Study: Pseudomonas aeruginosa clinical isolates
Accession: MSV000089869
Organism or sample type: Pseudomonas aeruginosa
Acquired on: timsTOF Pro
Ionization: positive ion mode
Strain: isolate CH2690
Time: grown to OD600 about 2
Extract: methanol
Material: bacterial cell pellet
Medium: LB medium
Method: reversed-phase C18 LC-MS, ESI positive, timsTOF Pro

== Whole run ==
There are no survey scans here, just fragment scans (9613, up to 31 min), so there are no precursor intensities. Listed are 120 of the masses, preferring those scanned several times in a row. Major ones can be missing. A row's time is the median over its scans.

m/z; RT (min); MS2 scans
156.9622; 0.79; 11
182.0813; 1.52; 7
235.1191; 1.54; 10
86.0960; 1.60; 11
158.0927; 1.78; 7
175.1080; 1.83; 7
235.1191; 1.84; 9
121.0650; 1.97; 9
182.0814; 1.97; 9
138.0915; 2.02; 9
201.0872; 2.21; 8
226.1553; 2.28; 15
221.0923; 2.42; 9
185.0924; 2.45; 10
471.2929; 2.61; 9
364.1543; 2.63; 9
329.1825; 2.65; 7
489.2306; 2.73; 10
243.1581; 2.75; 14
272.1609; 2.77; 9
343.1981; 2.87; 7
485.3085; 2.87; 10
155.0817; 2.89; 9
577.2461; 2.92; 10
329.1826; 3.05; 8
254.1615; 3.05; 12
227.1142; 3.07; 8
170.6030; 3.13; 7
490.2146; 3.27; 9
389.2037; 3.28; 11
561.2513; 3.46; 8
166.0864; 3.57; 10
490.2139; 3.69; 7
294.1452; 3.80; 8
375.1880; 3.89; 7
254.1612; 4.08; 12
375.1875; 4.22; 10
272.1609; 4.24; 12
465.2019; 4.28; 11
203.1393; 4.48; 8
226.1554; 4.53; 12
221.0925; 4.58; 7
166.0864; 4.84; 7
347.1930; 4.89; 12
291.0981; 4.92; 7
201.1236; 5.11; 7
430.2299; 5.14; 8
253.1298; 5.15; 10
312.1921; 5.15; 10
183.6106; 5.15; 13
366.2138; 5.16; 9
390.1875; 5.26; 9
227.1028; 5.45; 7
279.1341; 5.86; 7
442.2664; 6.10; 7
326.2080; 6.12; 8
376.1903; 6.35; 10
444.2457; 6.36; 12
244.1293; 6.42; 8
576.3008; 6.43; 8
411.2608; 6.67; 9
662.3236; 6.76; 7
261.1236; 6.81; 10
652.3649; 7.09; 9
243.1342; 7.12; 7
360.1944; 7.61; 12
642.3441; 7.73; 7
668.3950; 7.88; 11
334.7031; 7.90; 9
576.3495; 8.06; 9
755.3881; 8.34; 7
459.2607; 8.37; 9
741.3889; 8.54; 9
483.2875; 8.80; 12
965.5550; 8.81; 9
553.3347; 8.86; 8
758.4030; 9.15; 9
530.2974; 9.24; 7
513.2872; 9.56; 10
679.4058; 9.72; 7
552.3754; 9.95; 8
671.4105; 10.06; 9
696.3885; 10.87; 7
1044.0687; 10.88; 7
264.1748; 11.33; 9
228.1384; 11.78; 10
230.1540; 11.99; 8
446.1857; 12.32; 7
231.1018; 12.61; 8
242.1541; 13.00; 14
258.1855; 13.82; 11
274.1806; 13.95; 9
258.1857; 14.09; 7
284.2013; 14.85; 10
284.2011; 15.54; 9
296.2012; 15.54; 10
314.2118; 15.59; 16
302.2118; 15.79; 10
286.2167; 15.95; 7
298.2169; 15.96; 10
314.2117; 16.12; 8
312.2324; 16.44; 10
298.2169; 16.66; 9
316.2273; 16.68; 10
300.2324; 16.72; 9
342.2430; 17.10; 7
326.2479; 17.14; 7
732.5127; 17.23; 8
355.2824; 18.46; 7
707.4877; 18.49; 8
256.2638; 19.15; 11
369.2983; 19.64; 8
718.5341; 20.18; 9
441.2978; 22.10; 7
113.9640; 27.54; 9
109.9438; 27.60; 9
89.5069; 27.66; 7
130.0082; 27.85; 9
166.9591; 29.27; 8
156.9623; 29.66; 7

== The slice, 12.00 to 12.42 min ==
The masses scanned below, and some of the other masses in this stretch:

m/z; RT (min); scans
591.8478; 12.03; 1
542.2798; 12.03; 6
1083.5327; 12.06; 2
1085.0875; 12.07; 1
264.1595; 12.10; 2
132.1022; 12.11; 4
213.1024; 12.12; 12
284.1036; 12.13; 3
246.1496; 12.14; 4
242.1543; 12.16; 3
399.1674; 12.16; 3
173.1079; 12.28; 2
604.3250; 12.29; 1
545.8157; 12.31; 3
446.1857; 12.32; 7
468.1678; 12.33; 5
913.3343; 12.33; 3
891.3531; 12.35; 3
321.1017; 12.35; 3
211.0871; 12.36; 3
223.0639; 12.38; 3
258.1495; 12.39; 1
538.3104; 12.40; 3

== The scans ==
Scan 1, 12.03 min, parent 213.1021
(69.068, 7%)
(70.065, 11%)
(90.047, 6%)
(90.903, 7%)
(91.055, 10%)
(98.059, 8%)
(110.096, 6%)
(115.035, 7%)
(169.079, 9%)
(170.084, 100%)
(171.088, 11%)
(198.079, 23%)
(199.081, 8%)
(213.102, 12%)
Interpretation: C13H13N2O+; most likely C13H12N2O as [M+H]+. No structure assigned. (p = 0.90).
Structure candidates for C13H12N2O [M+H]+, most likely first:
- 25% Harmine, COc1ccc2c(c1)[nH]c1c(C)nccc12
- 10% 6-Methoxyharman, COc1ccc2[nH]c3c(C)nccc3c2c1
- 65% not listed
Peaks:
- m/z 70.065 C4H8N+
- m/z 98.059 C5H8NO+
- m/z 170.084 C11H10N2+•
- m/z 198.079 C12H10N2O+•
- m/z 213.102 C13H13N2O+ precursor

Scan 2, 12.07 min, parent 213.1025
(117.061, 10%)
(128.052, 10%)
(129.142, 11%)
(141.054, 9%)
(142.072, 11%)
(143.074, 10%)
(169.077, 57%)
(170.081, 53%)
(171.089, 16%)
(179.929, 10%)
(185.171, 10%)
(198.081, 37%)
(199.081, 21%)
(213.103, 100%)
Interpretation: Tentatively Harmine, COc1ccc2c(c1)[nH]c1c(C)nccc12 or a related isomer (C13H12N2O, [M+H]+).

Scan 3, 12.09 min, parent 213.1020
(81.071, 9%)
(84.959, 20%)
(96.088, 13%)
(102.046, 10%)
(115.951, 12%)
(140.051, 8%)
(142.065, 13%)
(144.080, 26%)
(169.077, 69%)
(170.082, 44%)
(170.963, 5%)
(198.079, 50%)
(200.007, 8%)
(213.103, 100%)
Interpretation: [M+H]+ of C13H12N2O, probably Harmine, COc1ccc2c(c1)[nH]c1c(C)nccc12. (p = 0.83).
Structure candidates for C13H12N2O [M+H]+, most likely first:
- 83% Harmine, COc1ccc2c(c1)[nH]c1c(C)nccc12
- 17% not listed
Peaks:
- m/z 81.071 C6H9+
- m/z 102.046 C8H6+•
- m/z 142.065 C10H8N+ loss of C3H5NO
- m/z 144.080 C10H10N+ loss of C3H3NO
- m/z 169.077 C11H9N2+ loss of C2H4O
- m/z 198.079 C12H10N2O+•
- m/z 213.103 C13H13N2O+ precursor

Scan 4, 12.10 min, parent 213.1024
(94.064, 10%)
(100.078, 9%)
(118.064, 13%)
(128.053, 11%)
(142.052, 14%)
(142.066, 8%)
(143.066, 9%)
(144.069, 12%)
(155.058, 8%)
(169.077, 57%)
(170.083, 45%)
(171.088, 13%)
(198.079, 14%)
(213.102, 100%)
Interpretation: C13H13N2O+; most likely C13H12N2O as [M+H]+. No structure assigned. This scan alone may not settle the call. (p = 0.83).
Structure candidates for C13H12N2O [M+H]+, most likely first:
- 39% Harmine, COc1ccc2c(c1)[nH]c1c(C)nccc12
- 10% 6-Methoxyharman, COc1ccc2[nH]c3c(C)nccc3c2c1
- 3% 7-methoxy-1-methyl-2H-pyrido[3,4-b]indole, COc1ccc2c3cc[nH]c(C)c-3nc2c1
- 48% not listed
Peaks:
- m/z 142.052 C9H6N2+•
- m/z 144.069 C9H8N2+•
- m/z 169.077 C11H9N2+ loss of C2H4O
- m/z 170.083 C11H10N2+•
- m/z 198.079 C12H10N2O+•
- m/z 213.102 C13H13N2O+ precursor

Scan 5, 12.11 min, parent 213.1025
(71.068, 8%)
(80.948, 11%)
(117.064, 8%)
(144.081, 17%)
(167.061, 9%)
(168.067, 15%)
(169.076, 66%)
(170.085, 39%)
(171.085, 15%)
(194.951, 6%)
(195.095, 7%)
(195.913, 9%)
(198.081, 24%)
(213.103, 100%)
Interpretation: C13H13N2O+; most likely C13H12N2O as [M+H]+. No structure assigned. This scan alone may not settle the call. (p = 0.85).
Structure candidates for C13H12N2O [M+H]+, most likely first:
- 39% Harmine, COc1ccc2c(c1)[nH]c1c(C)nccc12
- 15% 6-Methoxyharman, COc1ccc2[nH]c3c(C)nccc3c2c1
- 4% 7-methoxy-4-methyl-9H-pyrido[3,4-b]indole, COc1ccc2c(c1)[nH]c1cncc(C)c12
- 3% 7-methoxy-1-methyl-5H-pyrido[4,3-b]indole, COc1ccc2c(c1)[nH]c1ccnc(C)c12
- 39% not listed
Peaks:
- m/z 144.081 C10H10N+ loss of C3H3NO
- m/z 167.061 C11H7N2+ loss of C2H6O
- m/z 169.076 C11H9N2+ loss of C2H4O
- m/z 170.085 C11H10N2+•
- m/z 213.103 C13H13N2O+ precursor

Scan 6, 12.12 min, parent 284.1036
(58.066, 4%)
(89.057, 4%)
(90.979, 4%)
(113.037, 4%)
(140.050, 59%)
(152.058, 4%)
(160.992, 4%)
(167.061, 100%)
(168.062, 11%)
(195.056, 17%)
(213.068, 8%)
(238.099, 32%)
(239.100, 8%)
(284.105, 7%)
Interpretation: C15H14N3O3+; most likely C15H13N3O3 as [M+H]+. No structure assigned. This scan alone may not settle the call. (p = 0.92).
Structure candidates for C15H13N3O3 [M+H]+, most likely first:
- 43% 2-(9H-pyrido[3,4-b]indole-3-carbonylamino)propanoic acid, CC(NC(=O)c1cc2c(cn1)[nH]c1ccccc12)C(=O)O
- 57% not listed
Peaks:
- m/z 58.066 C3H8N+
- m/z 140.050 C10H6N+
- m/z 167.061 C11H7N2+
- m/z 195.056 C12H7N2O+ loss of C3H7NO2
- m/z 284.105 C15H14N3O3+ precursor

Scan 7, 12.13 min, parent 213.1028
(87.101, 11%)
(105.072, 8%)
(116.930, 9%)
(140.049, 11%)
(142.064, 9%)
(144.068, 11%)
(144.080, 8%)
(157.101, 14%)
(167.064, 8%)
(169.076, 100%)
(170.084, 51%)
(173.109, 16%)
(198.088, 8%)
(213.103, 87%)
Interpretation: Tentatively Harmine, COc1ccc2c(c1)[nH]c1c(C)nccc12 or a related isomer (C13H12N2O, [M+H]+). (p = 0.63).
Structure candidates for C13H12N2O [M+H]+, most likely first:
- 43% Harmine, COc1ccc2c(c1)[nH]c1c(C)nccc12
- 10% 6-Methoxyharman, COc1ccc2[nH]c3c(C)nccc3c2c1
- 47% not listed
Peaks:
- m/z 140.049 C10H6N+ loss of C3H7NO
- m/z 142.064 C10H8N+ loss of C3H5NO
- m/z 144.068 C9H8N2+•
- m/z 157.101 C12H13+ loss of CN2O
- m/z 169.076 C11H9N2+ loss of C2H4O
- m/z 170.084 C11H10N2+•
- m/z 213.103 C13H13N2O+ precursor

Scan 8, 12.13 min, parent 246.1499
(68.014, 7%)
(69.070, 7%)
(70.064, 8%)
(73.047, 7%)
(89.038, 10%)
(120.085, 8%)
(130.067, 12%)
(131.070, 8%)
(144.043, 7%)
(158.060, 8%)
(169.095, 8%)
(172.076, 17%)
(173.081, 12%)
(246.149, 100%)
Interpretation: Ion formula probably C15H20NO2+.

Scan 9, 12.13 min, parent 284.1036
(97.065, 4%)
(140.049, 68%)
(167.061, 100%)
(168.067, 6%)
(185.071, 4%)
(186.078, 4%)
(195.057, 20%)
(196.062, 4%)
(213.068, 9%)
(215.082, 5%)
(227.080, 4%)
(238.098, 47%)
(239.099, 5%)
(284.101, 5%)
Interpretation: Tentatively 2-(9H-pyrido[3,4-b]indole-3-carbonylamino)propanoic acid, CC(NC(=O)c1cc2c(cn1)[nH]c1ccccc12)C(=O)O (C15H13N3O3, [M+H]+). (p = 0.63).
Structure candidates for C15H13N3O3 [M+H]+, most likely first:
- 63% 2-(9H-pyrido[3,4-b]indole-3-carbonylamino)propanoic acid, CC(NC(=O)c1cc2c(cn1)[nH]c1ccccc12)C(=O)O
- 5% CC(NC(=O)c1nccc2c1[nH]c1ccccc12)C(=O)O (in silico)
- 32% not listed
Peaks:
- m/z 140.049 C10H6N+
- m/z 167.061 C11H7N2+
- m/z 185.071 C11H9N2O+ loss of C4H5NO2
- m/z 215.082 C12H11N2O2+ loss of C3H3NO
- m/z 238.098 C14H12N3O+ loss of CH2O2
- m/z 284.101 C15H14N3O3+ precursor

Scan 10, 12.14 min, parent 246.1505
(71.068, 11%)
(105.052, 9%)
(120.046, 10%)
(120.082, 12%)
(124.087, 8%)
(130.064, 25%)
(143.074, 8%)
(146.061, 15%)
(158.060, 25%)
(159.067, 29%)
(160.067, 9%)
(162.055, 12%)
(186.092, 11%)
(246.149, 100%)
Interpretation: Fragments with one fitting formula: 120.082 C8H10N+.

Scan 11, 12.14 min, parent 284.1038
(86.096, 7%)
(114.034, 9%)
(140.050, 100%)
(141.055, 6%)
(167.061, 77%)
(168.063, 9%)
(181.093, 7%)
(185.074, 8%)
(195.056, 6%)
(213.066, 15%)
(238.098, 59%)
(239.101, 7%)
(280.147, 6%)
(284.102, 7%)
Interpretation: Tentatively 2-(9H-pyrido[3,4-b]indole-3-carbonylamino)propanoic acid, CC(NC(=O)c1cc2c(cn1)[nH]c1ccccc12)C(=O)O (C15H13N3O3, [M+H]+). (p = 0.62).
Structure candidates for C15H13N3O3 [M+H]+, most likely first:
- 62% 2-(9H-pyrido[3,4-b]indole-3-carbonylamino)propanoic acid, CC(NC(=O)c1cc2c(cn1)[nH]c1ccccc12)C(=O)O
- 5% CC(NC(=O)c1nccc2c1[nH]c1ccccc12)C(=O)O (in silico)
- 33% not listed
Peaks:
- m/z 140.050 C10H6N+
- m/z 167.061 C11H7N2+
- m/z 195.056 C12H7N2O+ loss of C3H7NO2
- m/z 213.066 C12H9N2O2+ loss of C3H5NO
- m/z 238.098 C14H12N3O+ loss of CH2O2
- m/z 284.102 C15H14N3O3+ precursor

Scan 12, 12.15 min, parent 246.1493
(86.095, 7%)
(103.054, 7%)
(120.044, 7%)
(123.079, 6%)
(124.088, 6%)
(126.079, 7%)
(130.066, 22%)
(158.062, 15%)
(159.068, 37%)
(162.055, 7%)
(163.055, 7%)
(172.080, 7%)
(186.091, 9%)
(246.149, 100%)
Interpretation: C15H20NO2+; most likely C15H19NO2 as [M+H]+. No structure assigned. (p = 0.81).
Structure candidates for C15H19NO2 [M+H]+, most likely first:
- 11% 3-Hexyl-4-hydroxy-1H-quinolin-2-one, CCCCCCc1c(O)[nH]c2ccccc2c1=O
- 4% 2-(4-ethoxybutyl)-1H-quinolin-4-one, CCOCCCCc1cc(=O)c2ccccc2[nH]1
- 4% CC(C)C(C)(O)Cc1cc(=O)c2ccccc2[nH]1 (in silico)
- 81% not listed
Peaks:
- m/z 103.054 C8H7+
- m/z 120.044 C7H6NO+
- m/z 130.066 C9H8N+
- m/z 159.068 C10H9NO+•
- m/z 162.055 C9H8NO2+ loss of C6H12
- m/z 186.091 C12H12NO+ loss of C3H8O
- m/z 246.149 C15H20NO2+ precursor

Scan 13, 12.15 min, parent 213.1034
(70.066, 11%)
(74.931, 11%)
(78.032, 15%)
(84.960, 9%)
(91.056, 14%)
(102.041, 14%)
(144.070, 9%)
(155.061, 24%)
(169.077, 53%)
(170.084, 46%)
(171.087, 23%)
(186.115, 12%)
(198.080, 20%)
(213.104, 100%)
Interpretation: C13H13N2O+; most likely C13H12N2O as [M+H]+. No structure assigned. This scan alone may not settle the call. (p = 0.85).
Structure candidates for C13H12N2O [M+H]+, most likely first:
- 31% Harmine, COc1ccc2c(c1)[nH]c1c(C)nccc12
- 6% 6-Methoxyharman, COc1ccc2[nH]c3c(C)nccc3c2c1
- 63% not listed
Peaks:
- m/z 70.066 C4H8N+
- m/z 155.061 C10H7N2+ loss of C3H6O
- m/z 169.077 C11H9N2+ loss of C2H4O
- m/z 170.084 C11H10N2+•
- m/z 213.104 C13H13N2O+ precursor

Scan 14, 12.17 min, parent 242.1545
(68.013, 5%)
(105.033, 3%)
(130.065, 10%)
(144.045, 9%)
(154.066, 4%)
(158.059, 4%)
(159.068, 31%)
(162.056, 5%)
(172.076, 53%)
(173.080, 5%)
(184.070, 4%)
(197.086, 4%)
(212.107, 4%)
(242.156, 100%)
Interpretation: Ion formula C16H20NO+; adduct and structure open. (p = 1.00).
Peaks:
- m/z 68.013 C3H2NO+
- m/z 105.033 C7H5O+
- m/z 130.065 C9H8N+
- m/z 144.045 C9H6NO+ loss of C7H14
- m/z 159.068 C10H9NO+•
- m/z 172.076 C11H10NO+ loss of C5H10
- m/z 212.107 C14H14NO+ loss of C2H6
- m/z 242.156 C16H20NO+ precursor

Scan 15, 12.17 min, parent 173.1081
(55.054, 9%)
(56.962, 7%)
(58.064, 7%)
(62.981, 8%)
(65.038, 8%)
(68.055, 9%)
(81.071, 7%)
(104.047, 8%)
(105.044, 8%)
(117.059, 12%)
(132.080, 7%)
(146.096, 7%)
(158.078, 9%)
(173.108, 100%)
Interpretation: Ion formula probably C11H13N2+. This scan alone may not settle the call.

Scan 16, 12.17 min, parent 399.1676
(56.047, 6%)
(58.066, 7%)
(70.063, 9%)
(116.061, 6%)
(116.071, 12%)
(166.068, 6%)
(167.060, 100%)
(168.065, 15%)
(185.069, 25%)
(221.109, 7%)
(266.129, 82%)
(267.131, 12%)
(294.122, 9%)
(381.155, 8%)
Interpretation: C20H23N4O5+; most likely C20H22N4O5 as [M+H]+. No structure assigned. (p = 0.93).
Structure candidates for C20H22N4O5 [M+H]+, most likely first:
- 21% CC(C)C(NC(=O)c1cc2c(cn1)[nH]c1ccccc12)C(=O)NC(CO)C(=O)O (in silico)
- 79% not listed
Peaks:
- m/z 58.066 C3H8N+
- m/z 116.071 C5H10NO2+
- m/z 167.060 C11H7N2+
- m/z 185.069 C8H11NO4+•
- m/z 266.129 C16H16N3O+
- m/z 381.155 C20H21N4O4+ loss of H2O

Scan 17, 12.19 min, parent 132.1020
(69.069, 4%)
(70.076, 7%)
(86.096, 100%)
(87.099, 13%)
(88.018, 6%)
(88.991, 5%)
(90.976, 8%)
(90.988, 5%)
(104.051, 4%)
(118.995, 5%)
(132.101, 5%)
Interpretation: Tentatively Leucine, CC(C)CC(N)C(=O)O or a related isomer (C6H13NO2, [M+H]+). This scan alone may not settle the call. (p = 0.52).
Peaks:
- m/z 86.096 C5H12N+ loss of CH2O2
- m/z 132.101 C6H14NO2+ precursor

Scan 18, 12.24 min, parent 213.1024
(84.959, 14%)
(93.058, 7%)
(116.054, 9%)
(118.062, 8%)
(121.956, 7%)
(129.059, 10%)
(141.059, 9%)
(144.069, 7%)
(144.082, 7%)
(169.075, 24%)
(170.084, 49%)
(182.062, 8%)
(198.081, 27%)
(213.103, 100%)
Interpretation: C13H13N2O+; most likely C13H12N2O as [M+H]+. No structure assigned.

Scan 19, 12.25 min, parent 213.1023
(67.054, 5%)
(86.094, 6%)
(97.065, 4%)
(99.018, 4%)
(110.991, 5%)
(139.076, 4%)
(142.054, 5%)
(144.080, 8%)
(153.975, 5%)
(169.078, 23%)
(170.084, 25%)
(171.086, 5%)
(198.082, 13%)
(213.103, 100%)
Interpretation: Tentatively Harmine, COc1ccc2c(c1)[nH]c1c(C)nccc12 or a related isomer (C13H12N2O, [M+H]+).

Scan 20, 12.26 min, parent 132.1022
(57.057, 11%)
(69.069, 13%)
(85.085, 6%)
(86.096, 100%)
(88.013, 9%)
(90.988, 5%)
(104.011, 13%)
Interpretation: Tentatively Isoleucine, CCC(C)C(N)C(=O)O or a related isomer (C6H13NO2, [M+H]+). (p = 0.55).
Peaks:
- m/z 69.069 C5H9+ loss of CH5NO2
- m/z 86.096 C5H12N+ loss of CH2O2

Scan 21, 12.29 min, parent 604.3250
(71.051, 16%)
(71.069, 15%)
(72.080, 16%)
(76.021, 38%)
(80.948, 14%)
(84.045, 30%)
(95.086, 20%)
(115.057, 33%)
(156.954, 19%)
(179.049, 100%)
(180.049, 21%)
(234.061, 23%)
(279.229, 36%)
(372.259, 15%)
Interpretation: Fragments with one fitting formula: 95.086 C7H11+, 84.045 C4H6NO+.

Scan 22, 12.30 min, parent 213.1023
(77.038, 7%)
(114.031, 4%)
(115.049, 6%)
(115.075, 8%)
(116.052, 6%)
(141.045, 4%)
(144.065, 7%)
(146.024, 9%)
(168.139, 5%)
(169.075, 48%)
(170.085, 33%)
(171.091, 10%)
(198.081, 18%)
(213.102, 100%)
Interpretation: Ion formula C13H13N2O+; adduct and structure open. This scan alone may not settle the call.

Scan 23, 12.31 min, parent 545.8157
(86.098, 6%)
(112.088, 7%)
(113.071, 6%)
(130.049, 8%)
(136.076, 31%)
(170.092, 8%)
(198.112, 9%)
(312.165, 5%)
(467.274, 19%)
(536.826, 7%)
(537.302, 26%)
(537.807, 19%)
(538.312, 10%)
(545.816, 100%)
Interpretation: Fragments with one fitting formula: 170.092 C7H12N3O2+, 136.076 C8H10NO+, 130.049 C5H8NO3+, 113.071 C5H9N2O+.

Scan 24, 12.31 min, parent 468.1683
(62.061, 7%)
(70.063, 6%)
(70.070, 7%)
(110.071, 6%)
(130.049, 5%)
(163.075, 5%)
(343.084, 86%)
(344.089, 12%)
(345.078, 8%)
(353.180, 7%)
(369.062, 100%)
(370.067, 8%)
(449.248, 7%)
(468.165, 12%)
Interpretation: C21H27N5NaO4S+; most likely C21H27N5O4S as [M+Na]+. No structure assigned. (p = 0.90). Likely class: Benzene and substituted derivatives.
Peaks:
- m/z 110.071 C5H8N3+
- m/z 163.075 C10H11O2+
- m/z 343.084 C14H16N4NaO3S+
- m/z 353.180 C20H25N4S+
- m/z 369.062 C15H14N4NaO4S+ loss of C6H13N
- m/z 468.165 C21H27N5NaO4S+ precursor

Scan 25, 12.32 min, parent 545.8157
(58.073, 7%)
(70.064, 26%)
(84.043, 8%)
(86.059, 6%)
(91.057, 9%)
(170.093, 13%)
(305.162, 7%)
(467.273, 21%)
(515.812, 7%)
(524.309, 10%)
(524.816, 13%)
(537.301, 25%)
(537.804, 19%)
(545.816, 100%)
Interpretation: Fragments with one fitting formula: 86.059 C4H8NO+.

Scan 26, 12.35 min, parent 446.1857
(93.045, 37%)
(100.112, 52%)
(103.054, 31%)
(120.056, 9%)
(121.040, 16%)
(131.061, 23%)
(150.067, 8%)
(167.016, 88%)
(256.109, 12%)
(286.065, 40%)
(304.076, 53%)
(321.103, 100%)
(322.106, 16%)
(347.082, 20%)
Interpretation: Comes out with scan 24, and the two masses fit one molecule, C21H27N5O4S, as [M+Na]+ there and [M+H]+ here. So this ion is probably C21H28N5O4S+.
Peaks:
- m/z 93.045 C5H5N2+
- m/z 100.112 C6H14N+
- m/z 103.054 C8H7+
- m/z 120.056 C6H6N3+
- m/z 121.040 C6H5N2O+
- m/z 131.061 C8H7N2+
- m/z 150.067 C7H8N3O+
- m/z 167.016 C8H7O2S+
- m/z 256.109 C14H14N3O2+
- m/z 286.065 C14H12N3O2S+
- m/z 304.076 C14H14N3O3S+
- m/z 321.103 C14H17N4O3S+
- m/z 347.082 C15H15N4O4S+ loss of C6H13N

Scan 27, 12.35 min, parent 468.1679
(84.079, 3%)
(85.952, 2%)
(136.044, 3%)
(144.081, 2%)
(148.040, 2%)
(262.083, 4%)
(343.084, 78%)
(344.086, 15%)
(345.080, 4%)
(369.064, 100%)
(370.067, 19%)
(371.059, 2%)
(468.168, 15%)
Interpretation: Ion formula C21H27N5NaO4S+; adduct and structure open. (p = 0.92).
Peaks:
- m/z 343.084 C14H16N4NaO3S+
- m/z 345.080 C19H13N4OS+
- m/z 369.064 C15H14N4NaO4S+ loss of C6H13N
- m/z 468.168 C21H27N5NaO4S+ precursor

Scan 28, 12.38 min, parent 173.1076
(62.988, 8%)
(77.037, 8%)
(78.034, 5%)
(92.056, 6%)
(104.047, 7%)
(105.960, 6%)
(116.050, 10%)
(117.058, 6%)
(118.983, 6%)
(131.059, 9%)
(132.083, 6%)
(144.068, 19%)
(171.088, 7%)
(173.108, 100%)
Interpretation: Ion formula C11H13N2+; adduct and structure open.

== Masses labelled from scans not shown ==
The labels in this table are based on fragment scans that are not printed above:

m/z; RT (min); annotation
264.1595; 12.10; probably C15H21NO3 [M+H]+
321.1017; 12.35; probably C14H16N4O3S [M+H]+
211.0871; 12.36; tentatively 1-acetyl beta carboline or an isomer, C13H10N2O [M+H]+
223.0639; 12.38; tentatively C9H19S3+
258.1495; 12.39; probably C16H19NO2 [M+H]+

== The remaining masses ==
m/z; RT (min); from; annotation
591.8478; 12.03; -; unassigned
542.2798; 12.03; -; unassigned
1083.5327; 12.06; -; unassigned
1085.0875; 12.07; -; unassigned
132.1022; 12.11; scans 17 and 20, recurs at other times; tentatively Leucine or an isomer, C6H13NO2 [M+H]+ (perhaps background, or a peak's tail)
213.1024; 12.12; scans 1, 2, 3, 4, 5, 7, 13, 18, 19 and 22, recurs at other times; likely Harmine, C13H12N2O [M+H]+ (perhaps background, or a peak's tail)
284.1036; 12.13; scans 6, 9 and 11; tentatively 2-(9H-pyrido[3,4-b]indole-3-carbonylamino)propanoic acid, C15H13N3O3 [M+H]+
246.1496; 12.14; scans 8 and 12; probably C15H19NO2 [M+H]+
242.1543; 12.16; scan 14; C16H20NO+
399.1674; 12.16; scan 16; probably C20H22N4O5 [M+H]+
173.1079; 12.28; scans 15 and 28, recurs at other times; tentatively C11H13N2+ (perhaps background, or a peak's tail)
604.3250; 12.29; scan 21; unassigned
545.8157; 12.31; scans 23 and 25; unassigned
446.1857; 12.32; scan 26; probably C21H27N5O4S [M+H]+
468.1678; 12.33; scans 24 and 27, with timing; probably [M+Na]+ of the molecule that gives 446.1857 (C21H27N5O4S)
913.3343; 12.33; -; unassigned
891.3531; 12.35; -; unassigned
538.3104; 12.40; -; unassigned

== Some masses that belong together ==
- At 12.32 min, 2 masses probably come from one molecule, C21H27N5O4S: 446.1857 [M+H]+ and 468.1678 [M+Na]+.